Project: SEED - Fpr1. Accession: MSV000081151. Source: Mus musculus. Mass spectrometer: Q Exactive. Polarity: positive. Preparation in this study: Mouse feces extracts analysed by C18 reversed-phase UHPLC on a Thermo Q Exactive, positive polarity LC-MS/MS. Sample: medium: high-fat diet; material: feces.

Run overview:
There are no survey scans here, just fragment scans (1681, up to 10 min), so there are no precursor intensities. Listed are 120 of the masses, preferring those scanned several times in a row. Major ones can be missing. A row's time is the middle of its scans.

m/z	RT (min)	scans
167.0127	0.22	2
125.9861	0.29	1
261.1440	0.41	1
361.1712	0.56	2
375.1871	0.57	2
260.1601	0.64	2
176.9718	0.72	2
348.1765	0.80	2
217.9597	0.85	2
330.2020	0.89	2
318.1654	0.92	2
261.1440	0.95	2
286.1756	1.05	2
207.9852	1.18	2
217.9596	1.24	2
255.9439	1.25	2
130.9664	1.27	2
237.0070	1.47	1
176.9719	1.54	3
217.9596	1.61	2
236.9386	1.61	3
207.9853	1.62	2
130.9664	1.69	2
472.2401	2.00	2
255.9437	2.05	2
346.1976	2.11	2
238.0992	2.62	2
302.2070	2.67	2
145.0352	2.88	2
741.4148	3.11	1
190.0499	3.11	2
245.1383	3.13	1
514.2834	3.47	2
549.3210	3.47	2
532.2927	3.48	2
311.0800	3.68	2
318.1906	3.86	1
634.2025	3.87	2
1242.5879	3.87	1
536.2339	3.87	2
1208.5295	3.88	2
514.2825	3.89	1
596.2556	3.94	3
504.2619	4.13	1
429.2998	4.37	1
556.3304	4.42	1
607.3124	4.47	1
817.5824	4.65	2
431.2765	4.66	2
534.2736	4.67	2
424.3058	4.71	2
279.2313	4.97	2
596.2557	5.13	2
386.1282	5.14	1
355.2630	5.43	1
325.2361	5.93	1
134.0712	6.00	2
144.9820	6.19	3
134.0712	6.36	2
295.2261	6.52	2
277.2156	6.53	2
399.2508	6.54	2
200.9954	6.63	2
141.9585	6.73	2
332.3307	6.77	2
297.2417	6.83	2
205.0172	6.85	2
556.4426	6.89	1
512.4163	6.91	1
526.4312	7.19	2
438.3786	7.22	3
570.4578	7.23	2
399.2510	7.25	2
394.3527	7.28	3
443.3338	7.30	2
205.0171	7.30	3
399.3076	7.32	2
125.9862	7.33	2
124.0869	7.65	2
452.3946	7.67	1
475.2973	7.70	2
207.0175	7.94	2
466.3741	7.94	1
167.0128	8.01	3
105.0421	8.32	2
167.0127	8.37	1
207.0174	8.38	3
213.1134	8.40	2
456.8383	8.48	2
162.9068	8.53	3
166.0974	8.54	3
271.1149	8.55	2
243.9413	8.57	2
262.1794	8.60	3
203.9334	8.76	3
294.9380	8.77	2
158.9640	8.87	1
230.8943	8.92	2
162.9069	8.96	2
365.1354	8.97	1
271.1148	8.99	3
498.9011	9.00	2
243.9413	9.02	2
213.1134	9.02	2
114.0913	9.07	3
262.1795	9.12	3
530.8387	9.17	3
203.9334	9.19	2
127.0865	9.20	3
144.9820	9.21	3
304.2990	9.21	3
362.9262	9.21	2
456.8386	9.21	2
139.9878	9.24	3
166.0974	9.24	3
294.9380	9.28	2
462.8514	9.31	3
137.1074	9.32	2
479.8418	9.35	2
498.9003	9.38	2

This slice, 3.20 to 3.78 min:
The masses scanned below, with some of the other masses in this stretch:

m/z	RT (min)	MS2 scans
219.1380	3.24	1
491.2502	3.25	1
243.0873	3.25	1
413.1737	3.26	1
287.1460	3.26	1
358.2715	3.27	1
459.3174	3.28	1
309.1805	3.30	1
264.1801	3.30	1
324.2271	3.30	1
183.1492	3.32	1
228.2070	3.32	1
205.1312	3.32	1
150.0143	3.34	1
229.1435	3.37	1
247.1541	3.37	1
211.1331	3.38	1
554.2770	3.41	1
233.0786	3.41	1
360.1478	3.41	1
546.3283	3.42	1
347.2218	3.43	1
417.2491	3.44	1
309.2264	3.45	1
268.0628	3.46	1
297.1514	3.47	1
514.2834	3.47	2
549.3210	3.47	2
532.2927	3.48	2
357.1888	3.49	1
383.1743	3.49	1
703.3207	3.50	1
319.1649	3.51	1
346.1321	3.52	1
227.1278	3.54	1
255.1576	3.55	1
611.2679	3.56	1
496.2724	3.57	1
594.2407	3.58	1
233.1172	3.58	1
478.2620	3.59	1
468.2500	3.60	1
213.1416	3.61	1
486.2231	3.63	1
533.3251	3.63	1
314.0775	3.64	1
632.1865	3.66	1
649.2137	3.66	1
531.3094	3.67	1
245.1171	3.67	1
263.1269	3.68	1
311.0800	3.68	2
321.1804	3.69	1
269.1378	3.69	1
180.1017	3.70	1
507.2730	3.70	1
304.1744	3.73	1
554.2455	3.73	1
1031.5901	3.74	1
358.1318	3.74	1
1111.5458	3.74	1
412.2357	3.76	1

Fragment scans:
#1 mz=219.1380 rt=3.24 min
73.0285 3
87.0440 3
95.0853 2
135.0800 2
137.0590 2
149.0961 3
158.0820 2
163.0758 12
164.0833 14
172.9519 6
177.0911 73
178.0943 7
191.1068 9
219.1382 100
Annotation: Ion formula C14H19O2+; adduct and structure open. (p = 0.99).
Structure candidates for C14H18O2 [M+H]+, most likely first: 2,2,7,7-tetramethyl-3,6-dihydrofuro[3,2-g][1]benzofuran, CC1(C)Cc2ccc3c(c2O1)OC(C)(C)C3: 0.24; 2,2-dimethyl-7-(2-methylprop-2-enoxy)-3H-1-benzofuran, C=C(C)COc1cccc2c1OC(C)(C)C2: 0.17; something else: 0.59
Peak assignments: 87.0440: C4H7O2+; 163.0758: C10H11O2+ (C4H8 lost); 164.0833: C10H12O2+•; 177.0911: C11H13O2+ (C3H6 lost); 191.1068: C12H15O2+ (C2H4 lost); 219.1382: C14H19O2+ precursor

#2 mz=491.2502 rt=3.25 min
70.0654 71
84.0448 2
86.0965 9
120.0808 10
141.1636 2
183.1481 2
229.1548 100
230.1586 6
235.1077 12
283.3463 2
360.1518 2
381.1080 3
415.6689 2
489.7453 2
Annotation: Ion formula C24H35N4O7+; adduct and structure open. (p = 1.00).
Peak assignments: 70.0654: C4H8N+; 86.0965: C5H12N+; 120.0808: C8H10N+; 229.1548: C11H21N2O3+; 235.1077: C12H15N2O3+

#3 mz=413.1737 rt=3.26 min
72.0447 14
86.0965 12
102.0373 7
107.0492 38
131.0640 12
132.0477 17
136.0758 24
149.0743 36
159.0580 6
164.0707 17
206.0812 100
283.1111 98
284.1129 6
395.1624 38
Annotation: Ion C19H29N2O6S+, likely [M+H]+ of C19H28N2O6S; structure open. (p = 0.97). Likely class: Carboxylic acids and derivatives.
Structure candidates for C19H28N2O6S [M+H]+, most likely first: CC(C)(CO)C(O)C(=O)NCCC(=O)NCCSC(=O)Cc1ccc(O)cc1 (in silico): 0.18; something else: 0.82
Peak assignments: 72.0447: C3H6NO+; 86.0965: C5H12N+; 102.0373: C4H8NS+; 107.0492: C7H7O+; 131.0640: C5H11N2S+; 132.0477: C5H10NOS+; 136.0758: C8H10NO+; 149.0743: C5H13N2OS+; 159.0580: C6H11N2OS+; 164.0707: C9H10NO2+; 206.0812: C11H12NO3+; 283.1111: C13H19N2O3S+; 395.1624: C19H27N2O5S+ (H2O lost)

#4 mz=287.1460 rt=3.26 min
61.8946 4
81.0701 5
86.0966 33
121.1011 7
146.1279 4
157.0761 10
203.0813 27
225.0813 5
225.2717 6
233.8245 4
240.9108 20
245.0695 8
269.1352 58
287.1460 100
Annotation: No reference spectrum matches. No confident formula. Losses from the precursor: H2O to 269.1352. Small ions: 121.1011 C9H13+, 86.0966 C5H12N+, 81.0701 C6H9+. Commonly read as 86.0966 (leucine or isoleucine immonium), though other structures fit.

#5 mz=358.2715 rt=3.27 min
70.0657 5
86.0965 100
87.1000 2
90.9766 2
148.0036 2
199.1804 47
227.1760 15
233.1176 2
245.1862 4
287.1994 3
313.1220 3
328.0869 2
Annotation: Ion C18H36N3O4+, likely [M+H]+ of C18H35N3O4; structure open. (p = 0.99).
Structure candidates for C18H35N3O4 [M+H]+, most likely first: Leu-leu-leu, CC(C)CC(N)C(=O)NC(CC(C)C)C(=O)NC(CC(C)C)C(=O)O: 0.15; Ile-Ile-Ile, CCC(C)C(N)C(=O)NC(C(=O)NC(C(=O)O)C(C)CC)C(C)CC: 0.04; something else: 0.81
Peak assignments: 70.0657: C4H8N+; 86.0965: C5H12N+; 199.1804: C11H23N2O+; 227.1760: C12H23N2O2+; 245.1862: C12H25N2O3+

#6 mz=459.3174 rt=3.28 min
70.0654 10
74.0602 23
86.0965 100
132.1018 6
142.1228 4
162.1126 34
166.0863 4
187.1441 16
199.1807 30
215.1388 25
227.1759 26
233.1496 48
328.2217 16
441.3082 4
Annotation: Ion C22H43N4O6+, likely [M+H]+ of C22H42N4O6; structure open. (p = 0.98). Likely class: Polypeptides.
Peak assignments: 70.0654: C4H8N+; 74.0602: C3H8NO+; 86.0965: C5H12N+; 132.1018: C6H14NO2+; 162.1126: C7H16NO3+; 166.0863: C9H12NO2+; 187.1441: C9H19N2O2+; 199.1807: C11H23N2O+; 215.1388: C10H19N2O3+; 227.1759: C12H23N2O2+; 233.1496: C10H21N2O4+; 441.3082: C22H41N4O5+ (H2O lost)

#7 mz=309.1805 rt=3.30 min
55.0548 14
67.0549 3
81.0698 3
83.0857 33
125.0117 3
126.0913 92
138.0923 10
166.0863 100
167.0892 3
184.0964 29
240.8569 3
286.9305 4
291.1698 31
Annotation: Level 4: C16H24N2O4 | [M+H]+.
Peak assignments: 55.0548: C4H7+; 83.0857: C6H11+; 126.0913: C7H12NO+; 138.0923: C8H12NO+; 166.0863: C9H12NO2+; 184.0964: C9H14NO3+; 291.1698: C16H23N2O3+ (H2O lost)

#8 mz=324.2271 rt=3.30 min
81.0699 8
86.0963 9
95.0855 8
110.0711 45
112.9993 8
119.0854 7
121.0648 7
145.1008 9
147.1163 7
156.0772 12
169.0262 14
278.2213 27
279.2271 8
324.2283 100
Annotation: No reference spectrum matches. No confident formula. Losses from the precursor: CH2O2 to 278.2213. Small ions: 147.1163 C11H15+, 145.1008 C11H13+, 121.0648 C8H9O+, 119.0854 C9H11+, 110.0711 C5H8N3+, 95.0855 C7H11+, 86.0963 C5H12N+, 81.0699 C6H9+. Commonly read as 110.0711 (histidine immonium), 86.0963 (leucine or isoleucine immonium), though other structures fit.

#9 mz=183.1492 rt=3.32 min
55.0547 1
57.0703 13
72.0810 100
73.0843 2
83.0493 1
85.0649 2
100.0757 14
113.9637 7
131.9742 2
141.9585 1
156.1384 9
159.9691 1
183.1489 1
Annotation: Ion formula C10H19N2O+; adduct and structure open. (p = 1.00).
Peak assignments: 57.0703: C4H9+; 72.0810: C4H10N+; 100.0757: C5H10NO+ (C5H9N lost); 156.1384: C9H18NO+ (HCN lost); 183.1489: C10H19N2O+ precursor

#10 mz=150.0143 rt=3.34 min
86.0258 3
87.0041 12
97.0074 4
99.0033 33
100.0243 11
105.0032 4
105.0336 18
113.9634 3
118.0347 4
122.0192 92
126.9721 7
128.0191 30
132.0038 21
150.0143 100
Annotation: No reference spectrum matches. No confident formula. Losses from the precursor: H2O to 132.0038, CO to 122.0192.

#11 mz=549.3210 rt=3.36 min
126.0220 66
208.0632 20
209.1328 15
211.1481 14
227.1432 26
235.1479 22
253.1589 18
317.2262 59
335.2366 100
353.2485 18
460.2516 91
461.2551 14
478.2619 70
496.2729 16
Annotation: Best ion formula, uncertain: C26H49N2O8S+. This ion alone may not settle the call. (p = 0.83).
Peak assignments: 126.0220: C2H8NO3S+; 211.1481: C16H19+; 227.1432: C16H19O+; 317.2262: C16H33N2O2S+; 353.2485: C24H33O2+; 460.2516: C26H38NO4S+; 478.2619: C26H40NO5S+; 496.2729: C26H42NO6S+ (2 H2O + NH3 lost)

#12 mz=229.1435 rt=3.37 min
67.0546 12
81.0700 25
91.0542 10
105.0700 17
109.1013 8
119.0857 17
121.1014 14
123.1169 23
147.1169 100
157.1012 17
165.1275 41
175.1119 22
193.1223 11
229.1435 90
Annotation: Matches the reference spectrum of FA 12:2;O2: C12H20O4, ion [M+H]+. Only the carbons, unsaturation and extra oxygens of the chain are known. Class: fatty acid.
Peak assignments: 67.0546: C5H7+; 81.0700: C6H9+; 91.0542: C7H7+; 105.0700: C8H9+; 109.1013: C8H13+; 119.0857: C9H11+; 121.1014: C9H13+; 123.1169: C9H15+; 147.1169: C11H15+; 157.1012: C12H13+; 165.1275: C11H17O+ (CH2O2 + H2O lost); 175.1119: C12H15O+ (3 H2O lost); 193.1223: C12H17O2+ (2 H2O lost); 229.1435: C12H21O4+ precursor

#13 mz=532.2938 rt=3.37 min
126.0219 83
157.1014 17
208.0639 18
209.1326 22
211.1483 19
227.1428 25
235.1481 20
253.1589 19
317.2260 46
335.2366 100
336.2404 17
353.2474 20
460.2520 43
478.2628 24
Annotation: Ion C26H46NO8S+, likely [M+H]+ of C26H45NO8S; structure open. (p = 0.97). Likely class: Steroids and steroid derivatives.
Structure candidates for C26H45NO8S [M+H]+, most likely first: CC(CCC(=O)NCCS(=O)(=O)O)C1CCC2(O)C3C(O)CC4CC(O)CC(O)C4(C)C3CCC12C: 0.04; CC(CCC(=O)NCCS(=O)(=O)O)C1CCC2C3C(O)C(O)C4CC(O)CCC4(C)C3CC(O)C12C (in silico): 0.03; CC(CCC(=O)NCCS(=O)(=O)O)C1CCC2C3C(O)CC4CC(O)CC(O)C4(C)C3CC(O)C12C (in silico): 0.03; something else: 0.90
Peak assignments: 126.0219: C2H8NO3S+; 157.1014: C12H13+; 208.0639: C7H14NO4S+; 209.1326: C16H17+; 211.1483: C16H19+; 227.1428: C16H19O+; 235.1481: C18H19+; 253.1589: C18H21O+; 317.2260: C24H29+; 335.2366: C24H31O+; 353.2474: C24H33O2+; 460.2520: C26H38NO4S+; 478.2628: C26H40NO5S+ (3 H2O lost)

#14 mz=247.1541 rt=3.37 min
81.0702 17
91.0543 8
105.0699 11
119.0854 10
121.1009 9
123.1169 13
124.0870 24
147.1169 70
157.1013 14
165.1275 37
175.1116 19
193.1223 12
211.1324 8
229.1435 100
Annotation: Ion C12H23O5+, likely [M+H]+ of C12H22O5; structure open. (p = 0.99).
Structure candidates for C12H22O5 [M+H]+, most likely first: 3-hydroxydodecanedioic acid, O=C(O)CCCCCCCCC(O)CC(=O)O: 0.43; 6-hydroxydodecanedioic acid, O=C(O)CCCCCC(O)CCCCC(=O)O: 0.08; 5-hydroxydodecanedioic acid, O=C(O)CCCCCCC(O)CCCC(=O)O: 0.05; something else: 0.44
Peak assignments: 81.0702: C6H9+; 91.0543: C7H7+; 105.0699: C8H9+; 119.0854: C9H11+; 121.1009: C9H13+; 123.1169: C9H15+; 147.1169: C11H15+; 157.1013: C12H13+; 165.1275: C11H17O+; 175.1116: C12H15O+; 193.1223: C12H17O2+ (3 H2O lost); 211.1324: C12H19O3+ (2 H2O lost); 229.1435: C12H21O4+ (H2O lost)

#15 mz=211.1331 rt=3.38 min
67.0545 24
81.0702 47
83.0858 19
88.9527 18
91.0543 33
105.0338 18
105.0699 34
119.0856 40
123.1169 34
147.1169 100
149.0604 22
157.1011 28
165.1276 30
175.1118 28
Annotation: Appears at about the same time as scan 12, and the two masses fit one molecule, C12H20O4, as [M+H]+ there and [M+H-H2O]+ here. That would make the ion C12H19O3+.
Peak assignments: 67.0545: C5H7+; 81.0702: C6H9+; 83.0858: C6H11+; 91.0543: C7H7+; 105.0699: C8H9+; 119.0856: C9H11+ (C3H8O3 lost); 123.1169: C9H15+ (C3H4O3 lost); 147.1169: C11H15+ (CH2O2 + H2O lost); 157.1011: C12H13+ (3 H2O lost); 165.1276: C11H17O+ (CH2O2 lost); 175.1118: C12H15O+ (2 H2O lost)

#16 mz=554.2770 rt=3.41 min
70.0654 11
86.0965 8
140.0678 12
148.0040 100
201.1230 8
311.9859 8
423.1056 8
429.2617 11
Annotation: Ion C26H45NNaO8S+, likely [M+Na]+ of C26H45NO8S; structure open. (p = 0.97). Likely class: Steroids and steroid derivatives.
Peak assignments: 70.0654: C4H8N+; 86.0965: C5H12N+; 140.0678: C5H11NNaO2+; 148.0040: C2H7NNaO3S+; 429.2617: C24H38NaO5+

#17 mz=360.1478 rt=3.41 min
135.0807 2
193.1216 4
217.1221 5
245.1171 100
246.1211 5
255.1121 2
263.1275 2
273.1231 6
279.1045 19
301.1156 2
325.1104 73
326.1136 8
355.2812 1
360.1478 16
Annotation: Ion C16H26NO6S+, likely [M+NH4]+ of C16H22O6S; structure open. (p = 0.90).
Structure candidates for C16H22O6S [M+NH4]+, most likely first: C=C1CC(O)C2C(CS(=O)OC)C(=O)OC2C2C(C)C(=O)CC12: 0.15; CC1CC2OC(=O)C(CS(C)(=O)=O)C2C(O)C2(C)C(=O)C=CC12: 0.07; C=C1CC(O)C2C(CS(C)(=O)=O)C(=O)OC2C2C(C)C(=O)CC12: 0.07; something else: 0.71
Peak assignments: 217.1221: C14H17O2+; 245.1171: C15H17O3+; 279.1045: C15H19O3S+; 325.1104: C16H21O5S+ (H2O + NH3 lost); 360.1478: C16H26NO6S+ precursor

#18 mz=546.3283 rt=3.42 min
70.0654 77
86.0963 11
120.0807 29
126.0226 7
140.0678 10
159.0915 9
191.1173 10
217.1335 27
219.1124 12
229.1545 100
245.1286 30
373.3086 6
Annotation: Ion C28H44N5O6+, likely [M+H]+ of C28H43N5O6; structure open. (p = 0.95). Likely class: Polypeptides.
Peak assignments: 70.0654: C4H8N+; 86.0963: C5H12N+; 120.0807: C8H10N+; 159.0915: C10H11N2+; 191.1173: C11H15N2O+; 217.1335: C13H17N2O+; 219.1124: C12H15N2O2+; 229.1545: C11H21N2O3+; 245.1286: C14H17N2O2+

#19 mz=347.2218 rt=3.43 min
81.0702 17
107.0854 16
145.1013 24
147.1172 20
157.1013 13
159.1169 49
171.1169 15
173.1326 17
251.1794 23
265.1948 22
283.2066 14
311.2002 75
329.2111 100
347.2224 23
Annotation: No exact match. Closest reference: Digitoxigenin, CC12CCC(O)CC1CCC1C2CCC2(C)C(C3=CC(=O)OC3)CCC12O ([M+H]+ 375.2530), shifted by -28.0313 (-C2H4). Formula C21H30O4, [M+H]+. The link is tentative.
Peak assignments: 81.0702: C6H9+; 107.0854: C8H11+; 145.1013: C11H13+; 147.1172: C11H15+; 157.1013: C12H13+; 159.1169: C12H15+; 171.1169: C13H15+; 173.1326: C13H17+; 251.1794: C19H23+; 265.1948: C20H25+; 311.2002: C21H27O2+ (2 H2O lost); 329.2111: C21H29O3+ (H2O lost); 347.2224: C21H31O4+ precursor

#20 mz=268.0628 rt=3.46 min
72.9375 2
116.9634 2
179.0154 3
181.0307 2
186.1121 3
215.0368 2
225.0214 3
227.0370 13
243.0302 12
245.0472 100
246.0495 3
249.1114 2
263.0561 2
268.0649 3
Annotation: Likely iron adduct ion: FeC11H18NO3+. (p = 0.57)

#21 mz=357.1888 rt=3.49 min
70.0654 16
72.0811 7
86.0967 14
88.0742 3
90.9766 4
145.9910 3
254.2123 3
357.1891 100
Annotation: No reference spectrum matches. No confident formula. Small ions: 86.0967 C5H12N+, 72.0811 C4H10N+, 70.0654 C4H8N+. Commonly read as 86.0967 (leucine or isoleucine immonium), 70.0654 (proline immonium), though other structures fit.

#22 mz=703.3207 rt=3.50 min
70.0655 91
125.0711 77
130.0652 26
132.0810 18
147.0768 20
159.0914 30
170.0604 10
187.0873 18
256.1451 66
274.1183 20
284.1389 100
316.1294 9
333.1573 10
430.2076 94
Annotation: [M+H]+ of C35H42N8O8; probably NC(=O)CCC(NC(=O)C(Cc1c[nH]c2ccccc12)NC(=O)C1CCCN1C(=O)C(Cc1c[nH]c2ccccc12)NC(=O)C(N)CO)C(=O)O or a near isomer. (p = 0.75). Likely class: Polypeptides.
Peak assignments: 70.0655: C4H8N+; 125.0711: C6H9N2O+; 130.0652: C9H8N+; 132.0810: C9H10N+; 147.0768: C5H11N2O3+; 159.0914: C10H11N2+; 170.0604: C11H8NO+; 187.0873: C11H11N2O+; 256.1451: C15H18N3O+; 274.1183: C14H16N3O3+; 284.1389: C16H18N3O2+; 333.1573: C17H17N8+; 430.2076: C21H28N5O5+

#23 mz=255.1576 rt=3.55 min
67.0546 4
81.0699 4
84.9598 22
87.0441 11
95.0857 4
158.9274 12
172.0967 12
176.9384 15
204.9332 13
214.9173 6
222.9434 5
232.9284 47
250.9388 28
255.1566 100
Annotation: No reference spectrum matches. No confident formula. Small ions: 95.0857 C7H11+, 87.0441 C4H7O2+, 81.0699 C6H9+, 67.0546 C5H7+.

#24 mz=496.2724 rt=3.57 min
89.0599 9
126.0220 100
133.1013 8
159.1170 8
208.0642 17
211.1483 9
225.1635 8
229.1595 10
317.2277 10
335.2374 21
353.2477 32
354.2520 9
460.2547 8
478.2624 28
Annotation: Ion formula C26H42NO6S+; adduct and structure open. (p = 1.00). Likely class: Steroids and steroid derivatives.
Peak assignments: 126.0220: C2H8NO3S+; 133.1013: C10H13+; 159.1170: C12H15+; 208.0642: C7H14NO4S+; 211.1483: C16H19+; 225.1635: C17H21+; 229.1595: C16H21O+; 317.2277: C24H29+; 335.2374: C24H31O+; 353.2477: C24H33O2+; 478.2624: C26H40NO5S+ (H2O lost)

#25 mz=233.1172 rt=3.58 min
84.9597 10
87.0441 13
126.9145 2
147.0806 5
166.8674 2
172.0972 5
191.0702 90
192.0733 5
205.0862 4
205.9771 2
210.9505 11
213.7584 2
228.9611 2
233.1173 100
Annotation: Ion formula C14H17O3+; adduct and structure open. (p = 0.94).
Peak assignments: 87.0441: C4H7O2+; 147.0806: C10H11O+ (C4H6O2 lost); 191.0702: C11H11O3+ (C3H6 lost); 205.0862: C12H13O3+ (C2H4 lost); 233.1173: C14H17O3+ precursor

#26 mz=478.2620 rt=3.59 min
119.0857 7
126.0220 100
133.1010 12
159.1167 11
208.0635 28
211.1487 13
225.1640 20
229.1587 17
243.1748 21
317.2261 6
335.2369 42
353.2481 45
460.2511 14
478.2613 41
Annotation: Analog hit: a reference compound | CC(CCC(=O)NCCS(=O)(=O)O)C1CCC2C3C=CC4CC(=O)CCC4(C)C3CC(O)C12C | [M+H]+ | delta -18.0106 | -H2O. Ion formula C26H40NO5S+. Likely change: water lost: an anhydro form, or an in-source dehydration ion of the same compound. The scaffold is a hypothesis.
Peak assignments: 119.0857: C9H11+; 126.0220: C2H8NO3S+; 133.1010: C10H13+; 159.1167: C12H15+; 208.0635: C7H14NO4S+; 211.1487: C16H19+; 225.1640: C17H21+; 229.1587: C16H21O+; 243.1748: C17H23O+; 317.2261: C24H29+; 335.2369: C24H31O+; 353.2481: C24H33O2+; 460.2511: C26H38NO4S+ (H2O lost); 478.2613: C26H40NO5S+ precursor

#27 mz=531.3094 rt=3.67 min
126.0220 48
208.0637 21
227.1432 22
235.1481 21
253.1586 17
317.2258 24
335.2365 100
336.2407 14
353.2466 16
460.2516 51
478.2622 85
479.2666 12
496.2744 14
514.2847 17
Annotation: Ion C26H47N2O7S+, likely [M+NH4]+ of C26H43NO7S; structure open. (p = 0.98). Likely class: Steroids and steroid derivatives.
Structure candidates for C26H43NO7S [M+NH4]+, most likely first: 7-oxo-taurodeoxycholate, CC(CCC(=O)NCCS(=O)(=O)O)C1CCC2C3C(=O)CC4CC(O)CCC4(C)C3CC(O)C12C: 0.44; something else: 0.56
Peak assignments: 126.0220: C2H8NO3S+; 208.0637: C7H14NO4S+; 227.1432: C16H19O+; 460.2516: C26H38NO4S+; 478.2622: C26H40NO5S+ (2 H2O + NH3 lost); 496.2744: C26H42NO6S+ (H2O + NH3 lost); 514.2847: C26H44NO7S+ (NH3 lost)

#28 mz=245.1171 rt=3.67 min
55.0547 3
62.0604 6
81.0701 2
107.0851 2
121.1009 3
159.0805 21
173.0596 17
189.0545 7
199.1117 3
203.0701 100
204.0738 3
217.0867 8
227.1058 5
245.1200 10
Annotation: Ion formula C15H17O3+; adduct and structure open. (p = 1.00).
Peak assignments: 159.0805: C11H11O+ (C4H6O2 lost); 173.0596: C11H9O2+ (C4H8O lost); 189.0545: C11H9O3+ (C4H8 lost); 203.0701: C12H11O3+ (C3H6 lost); 217.0867: C13H13O3+ (C2H4 lost); 227.1058: C15H15O2+ (H2O lost); 245.1200: C15H17O3+ precursor

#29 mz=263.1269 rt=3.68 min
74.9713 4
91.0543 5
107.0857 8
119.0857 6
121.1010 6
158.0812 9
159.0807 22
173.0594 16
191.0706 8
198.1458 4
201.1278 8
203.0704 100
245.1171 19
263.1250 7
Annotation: Best ion formula, uncertain: C15H19O4+. (p = 0.88).
Peak assignments: 91.0543: C7H7+; 107.0857: C8H11+; 119.0857: C9H11+; 121.1010: C9H13+; 159.0807: C11H11O+; 173.0594: C11H9O2+ (C4H10O2 lost); 191.0706: C11H11O3+ (C4H8O lost); 201.1278: C14H17O+ (CH2O3 lost); 203.0704: C12H11O3+ (C3H8O lost); 245.1171: C15H17O3+ (H2O lost); 263.1250: C15H19O4+ precursor

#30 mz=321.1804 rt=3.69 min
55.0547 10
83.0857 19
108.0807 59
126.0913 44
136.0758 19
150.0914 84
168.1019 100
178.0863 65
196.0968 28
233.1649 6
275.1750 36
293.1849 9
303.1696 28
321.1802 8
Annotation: Ion C17H25N2O4+, likely [M+H]+ of C17H24N2O4; structure open. (p = 0.92).
Peak assignments: 55.0547: C4H7+; 83.0857: C6H11+; 108.0807: C7H10N+; 126.0913: C7H12NO+; 136.0758: C8H10NO+; 150.0914: C9H12NO+; 168.1019: C9H14NO2+; 178.0863: C10H12NO2+; 196.0968: C10H14NO3+; 233.1649: C14H21N2O+ (C3H4O3 lost); 275.1750: C16H23N2O2+ (CH2O2 lost); 293.1849: C16H25N2O3+ (CO lost); 303.1696: C17H23N2O3+ (H2O lost); 321.1802: C17H25N2O4+ precursor

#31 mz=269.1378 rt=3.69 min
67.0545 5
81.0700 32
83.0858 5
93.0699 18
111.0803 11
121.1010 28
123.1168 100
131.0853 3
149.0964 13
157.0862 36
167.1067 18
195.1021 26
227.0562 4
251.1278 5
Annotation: Best ion formula, uncertain: C14H21O5+. Possibly formed in the source. (p = 0.59).
Peak assignments: 67.0545: C5H7+; 81.0700: C6H9+; 83.0858: C6H11+; 93.0699: C7H9+; 111.0803: C7H11O+; 121.1010: C9H13+; 123.1168: C9H15+; 149.0964: C10H13O+; 157.0862: C8H13O3+; 167.1067: C10H15O2+; 195.1021: C11H15O3+ (C3H6O2 lost); 251.1278: C14H19O4+ (H2O lost)

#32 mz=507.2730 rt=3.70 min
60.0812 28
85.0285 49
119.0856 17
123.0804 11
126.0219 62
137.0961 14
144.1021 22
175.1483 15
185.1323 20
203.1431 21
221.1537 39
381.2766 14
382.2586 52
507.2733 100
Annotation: Ion C23H43N2O8S+, likely [M+H]+ of C23H42N2O8S; structure open. (p = 0.78).
Structure candidates for C23H42N2O8S [M+H]+, most likely first: C[N+](C)(C)CC(CC(=O)[O-])OC(=O)CCCCCCCC=CCCCC(=O)NCCS(=O)(=O)O (in silico): 0.11; something else: 0.89
Peak assignments: 60.0812: C3H10N+; 85.0285: C4H5O2+; 119.0856: C9H11+; 123.0804: C8H11O+; 126.0219: C2H8NO3S+; 137.0961: C9H13O+; 144.1021: C7H14NO2+; 175.1483: C13H19+; 185.1323: C14H17+; 203.1431: C14H19O+; 221.1537: C14H21O2+; 382.2586: C21H36NO5+; 507.2733: C23H43N2O8S+ precursor

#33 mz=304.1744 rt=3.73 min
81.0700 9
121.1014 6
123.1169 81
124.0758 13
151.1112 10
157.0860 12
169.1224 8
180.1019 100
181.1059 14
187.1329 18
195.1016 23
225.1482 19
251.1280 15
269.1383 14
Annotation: Ion C14H26NO6+, likely [M+NH4]+ of C14H22O6; structure open. (p = 0.96).
Peak assignments: 81.0700: C6H9+; 121.1014: C9H13+; 123.1169: C9H15+; 151.1112: C10H15O+; 157.0860: C8H13O3+; 169.1224: C10H17O2+; 187.1329: C10H19O3+; 195.1016: C11H15O3+; 225.1482: C13H21O3+ (CH5NO3 lost); 251.1280: C14H19O4+ (2 H2O + NH3 lost); 269.1383: C14H21O5+ (H2O + NH3 lost)

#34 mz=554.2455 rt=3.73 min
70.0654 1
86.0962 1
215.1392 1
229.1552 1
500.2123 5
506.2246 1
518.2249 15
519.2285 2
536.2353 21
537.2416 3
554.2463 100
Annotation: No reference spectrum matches. Candidate ion formulas, none certain: C30H34F2N3O5+, score 0.09. Losses from the precursor: H2O to 536.2353, 2 H2O to 518.2249.

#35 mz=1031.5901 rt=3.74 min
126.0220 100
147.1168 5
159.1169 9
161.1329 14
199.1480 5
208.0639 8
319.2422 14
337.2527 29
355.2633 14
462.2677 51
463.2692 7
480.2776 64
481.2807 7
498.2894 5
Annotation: Ion formula C52H91N2O14S2+; adduct and structure open. (p = 1.00). Likely class: Steroids and steroid derivatives.
Peak assignments: 126.0220: C2H8NO3S+; 147.1168: C11H15+; 159.1169: C12H15+; 161.1329: C12H17+; 199.1480: C15H19+; 208.0639: C7H14NO4S+; 355.2633: C24H35O2+; 462.2677: C26H40NO4S+; 480.2776: C26H42NO5S+

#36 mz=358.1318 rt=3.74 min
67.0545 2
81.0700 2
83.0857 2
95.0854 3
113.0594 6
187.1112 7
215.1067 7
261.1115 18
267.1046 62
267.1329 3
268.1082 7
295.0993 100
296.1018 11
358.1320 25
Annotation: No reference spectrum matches. Candidate ion formulas, none certain: C16H24NO6S+, score 0.43. Small ions: 113.0594 C6H9O2+.

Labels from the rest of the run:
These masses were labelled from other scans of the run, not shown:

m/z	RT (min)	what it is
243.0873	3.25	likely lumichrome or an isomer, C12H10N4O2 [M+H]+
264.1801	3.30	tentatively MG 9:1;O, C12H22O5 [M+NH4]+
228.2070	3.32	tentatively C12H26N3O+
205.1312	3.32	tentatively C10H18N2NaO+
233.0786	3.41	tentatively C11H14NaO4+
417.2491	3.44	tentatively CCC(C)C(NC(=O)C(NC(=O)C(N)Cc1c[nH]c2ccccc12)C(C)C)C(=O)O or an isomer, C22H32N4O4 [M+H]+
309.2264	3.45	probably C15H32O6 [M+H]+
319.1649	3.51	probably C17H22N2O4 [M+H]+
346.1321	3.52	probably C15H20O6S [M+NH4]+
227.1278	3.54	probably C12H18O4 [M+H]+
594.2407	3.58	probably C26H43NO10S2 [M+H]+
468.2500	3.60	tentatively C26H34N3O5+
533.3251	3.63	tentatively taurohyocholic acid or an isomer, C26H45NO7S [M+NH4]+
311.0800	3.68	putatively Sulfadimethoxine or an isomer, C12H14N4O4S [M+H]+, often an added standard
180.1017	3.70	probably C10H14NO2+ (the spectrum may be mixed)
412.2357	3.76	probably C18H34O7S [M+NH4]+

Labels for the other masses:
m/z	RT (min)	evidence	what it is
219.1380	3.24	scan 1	C14H19O2+
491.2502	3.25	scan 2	C24H35N4O7+
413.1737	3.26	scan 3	probably C19H28N2O6S [M+H]+
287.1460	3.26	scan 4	no label
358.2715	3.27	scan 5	probably C18H35N3O4 [M+H]+
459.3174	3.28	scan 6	probably C22H42N4O6 [M+H]+
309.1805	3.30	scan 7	probably C16H24N2O4 [M+H]+
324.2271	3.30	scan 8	no label
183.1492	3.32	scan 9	C10H19N2O+
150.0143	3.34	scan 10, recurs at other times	no label (perhaps background, or a peak's tail)
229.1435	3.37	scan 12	putatively FA 12:2;O2, C12H20O4 [M+H]+
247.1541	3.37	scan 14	probably C12H22O5 [M+H]+
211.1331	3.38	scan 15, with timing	probably [M+H-H2O]+ of the molecule that gives 229.1435 (putatively FA 12:2;O2)
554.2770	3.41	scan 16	probably C26H45NO8S [M+Na]+
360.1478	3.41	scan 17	probably C16H22O6S [M+NH4]+
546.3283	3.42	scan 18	probably C28H43N5O6 [M+H]+
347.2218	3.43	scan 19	probably C21H30O4 [M+H]+
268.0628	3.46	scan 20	probably an iron adduct ion
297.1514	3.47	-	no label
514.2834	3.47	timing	probably [M+H-H2O]+ of the molecule that gives 532.2927 (C26H45NO8S)
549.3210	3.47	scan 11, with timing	probably [M+NH4]+ of the molecule that gives 532.2927 (C26H45NO8S)
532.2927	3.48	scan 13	probably C26H45NO8S [M+H]+
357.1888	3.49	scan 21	no label
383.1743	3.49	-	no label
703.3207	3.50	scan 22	likely NC(=O)CCC(NC(=O)C(Cc1c[nH]c2ccccc12)NC(=O)C1CCCN1C(=O)C(Cc1c[nH]c2ccccc12)NC(=O)C(N)CO)C(=O)O or an isomer, C35H42N8O8 [M+H]+
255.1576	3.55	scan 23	no label
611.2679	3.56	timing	probably [M+NH4]+ of the molecule that gives 594.2407 (C26H43NO10S2)
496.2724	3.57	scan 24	C26H42NO6S+
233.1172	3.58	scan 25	C14H17O3+
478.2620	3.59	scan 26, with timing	probably [M+H-2H2O]+ of the molecule that gives 531.3094 (C26H43NO7S)
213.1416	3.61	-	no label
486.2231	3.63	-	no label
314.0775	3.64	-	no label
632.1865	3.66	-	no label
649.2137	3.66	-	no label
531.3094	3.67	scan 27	probably C26H43NO7S [M+NH4]+
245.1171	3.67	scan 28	C15H17O3+
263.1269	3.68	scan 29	tentatively C15H19O4+
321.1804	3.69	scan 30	probably C17H24N2O4 [M+H]+
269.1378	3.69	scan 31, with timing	probably [M+H-H2O]+ of the molecule that gives 304.1744 (C14H22O6)
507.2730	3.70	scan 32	probably C23H42N2O8S [M+H]+
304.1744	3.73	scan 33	probably C14H22O6 [M+NH4]+
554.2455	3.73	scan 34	no label
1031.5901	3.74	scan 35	C52H91N2O14S2+
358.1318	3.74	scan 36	no label
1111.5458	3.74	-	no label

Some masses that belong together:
- At 3.37 min, 2 masses probably come from one molecule, putatively FA 12:2;O2 (C12H20O4): 229.1435 [M+H]+ and 211.1331 [M+H-H2O]+.
- At 3.48 min, 3 masses probably come from one molecule, C26H45NO8S: 532.2927 [M+H]+, 549.3210 [M+NH4]+ and 514.2834 [M+H-H2O]+.
- At 3.58 min, 2 masses probably come from one molecule, C26H43NO10S2: 594.2407 [M+H]+ and 611.2679 [M+NH4]+.
- At 3.67 min, 2 masses probably come from one molecule, C26H43NO7S: 531.3094 [M+NH4]+ and 478.2620 [M+H-2H2O]+.
- At 3.73 min, 2 masses probably come from one molecule, C14H22O6: 304.1744 [M+NH4]+ and 269.1378 [M+H-H2O]+.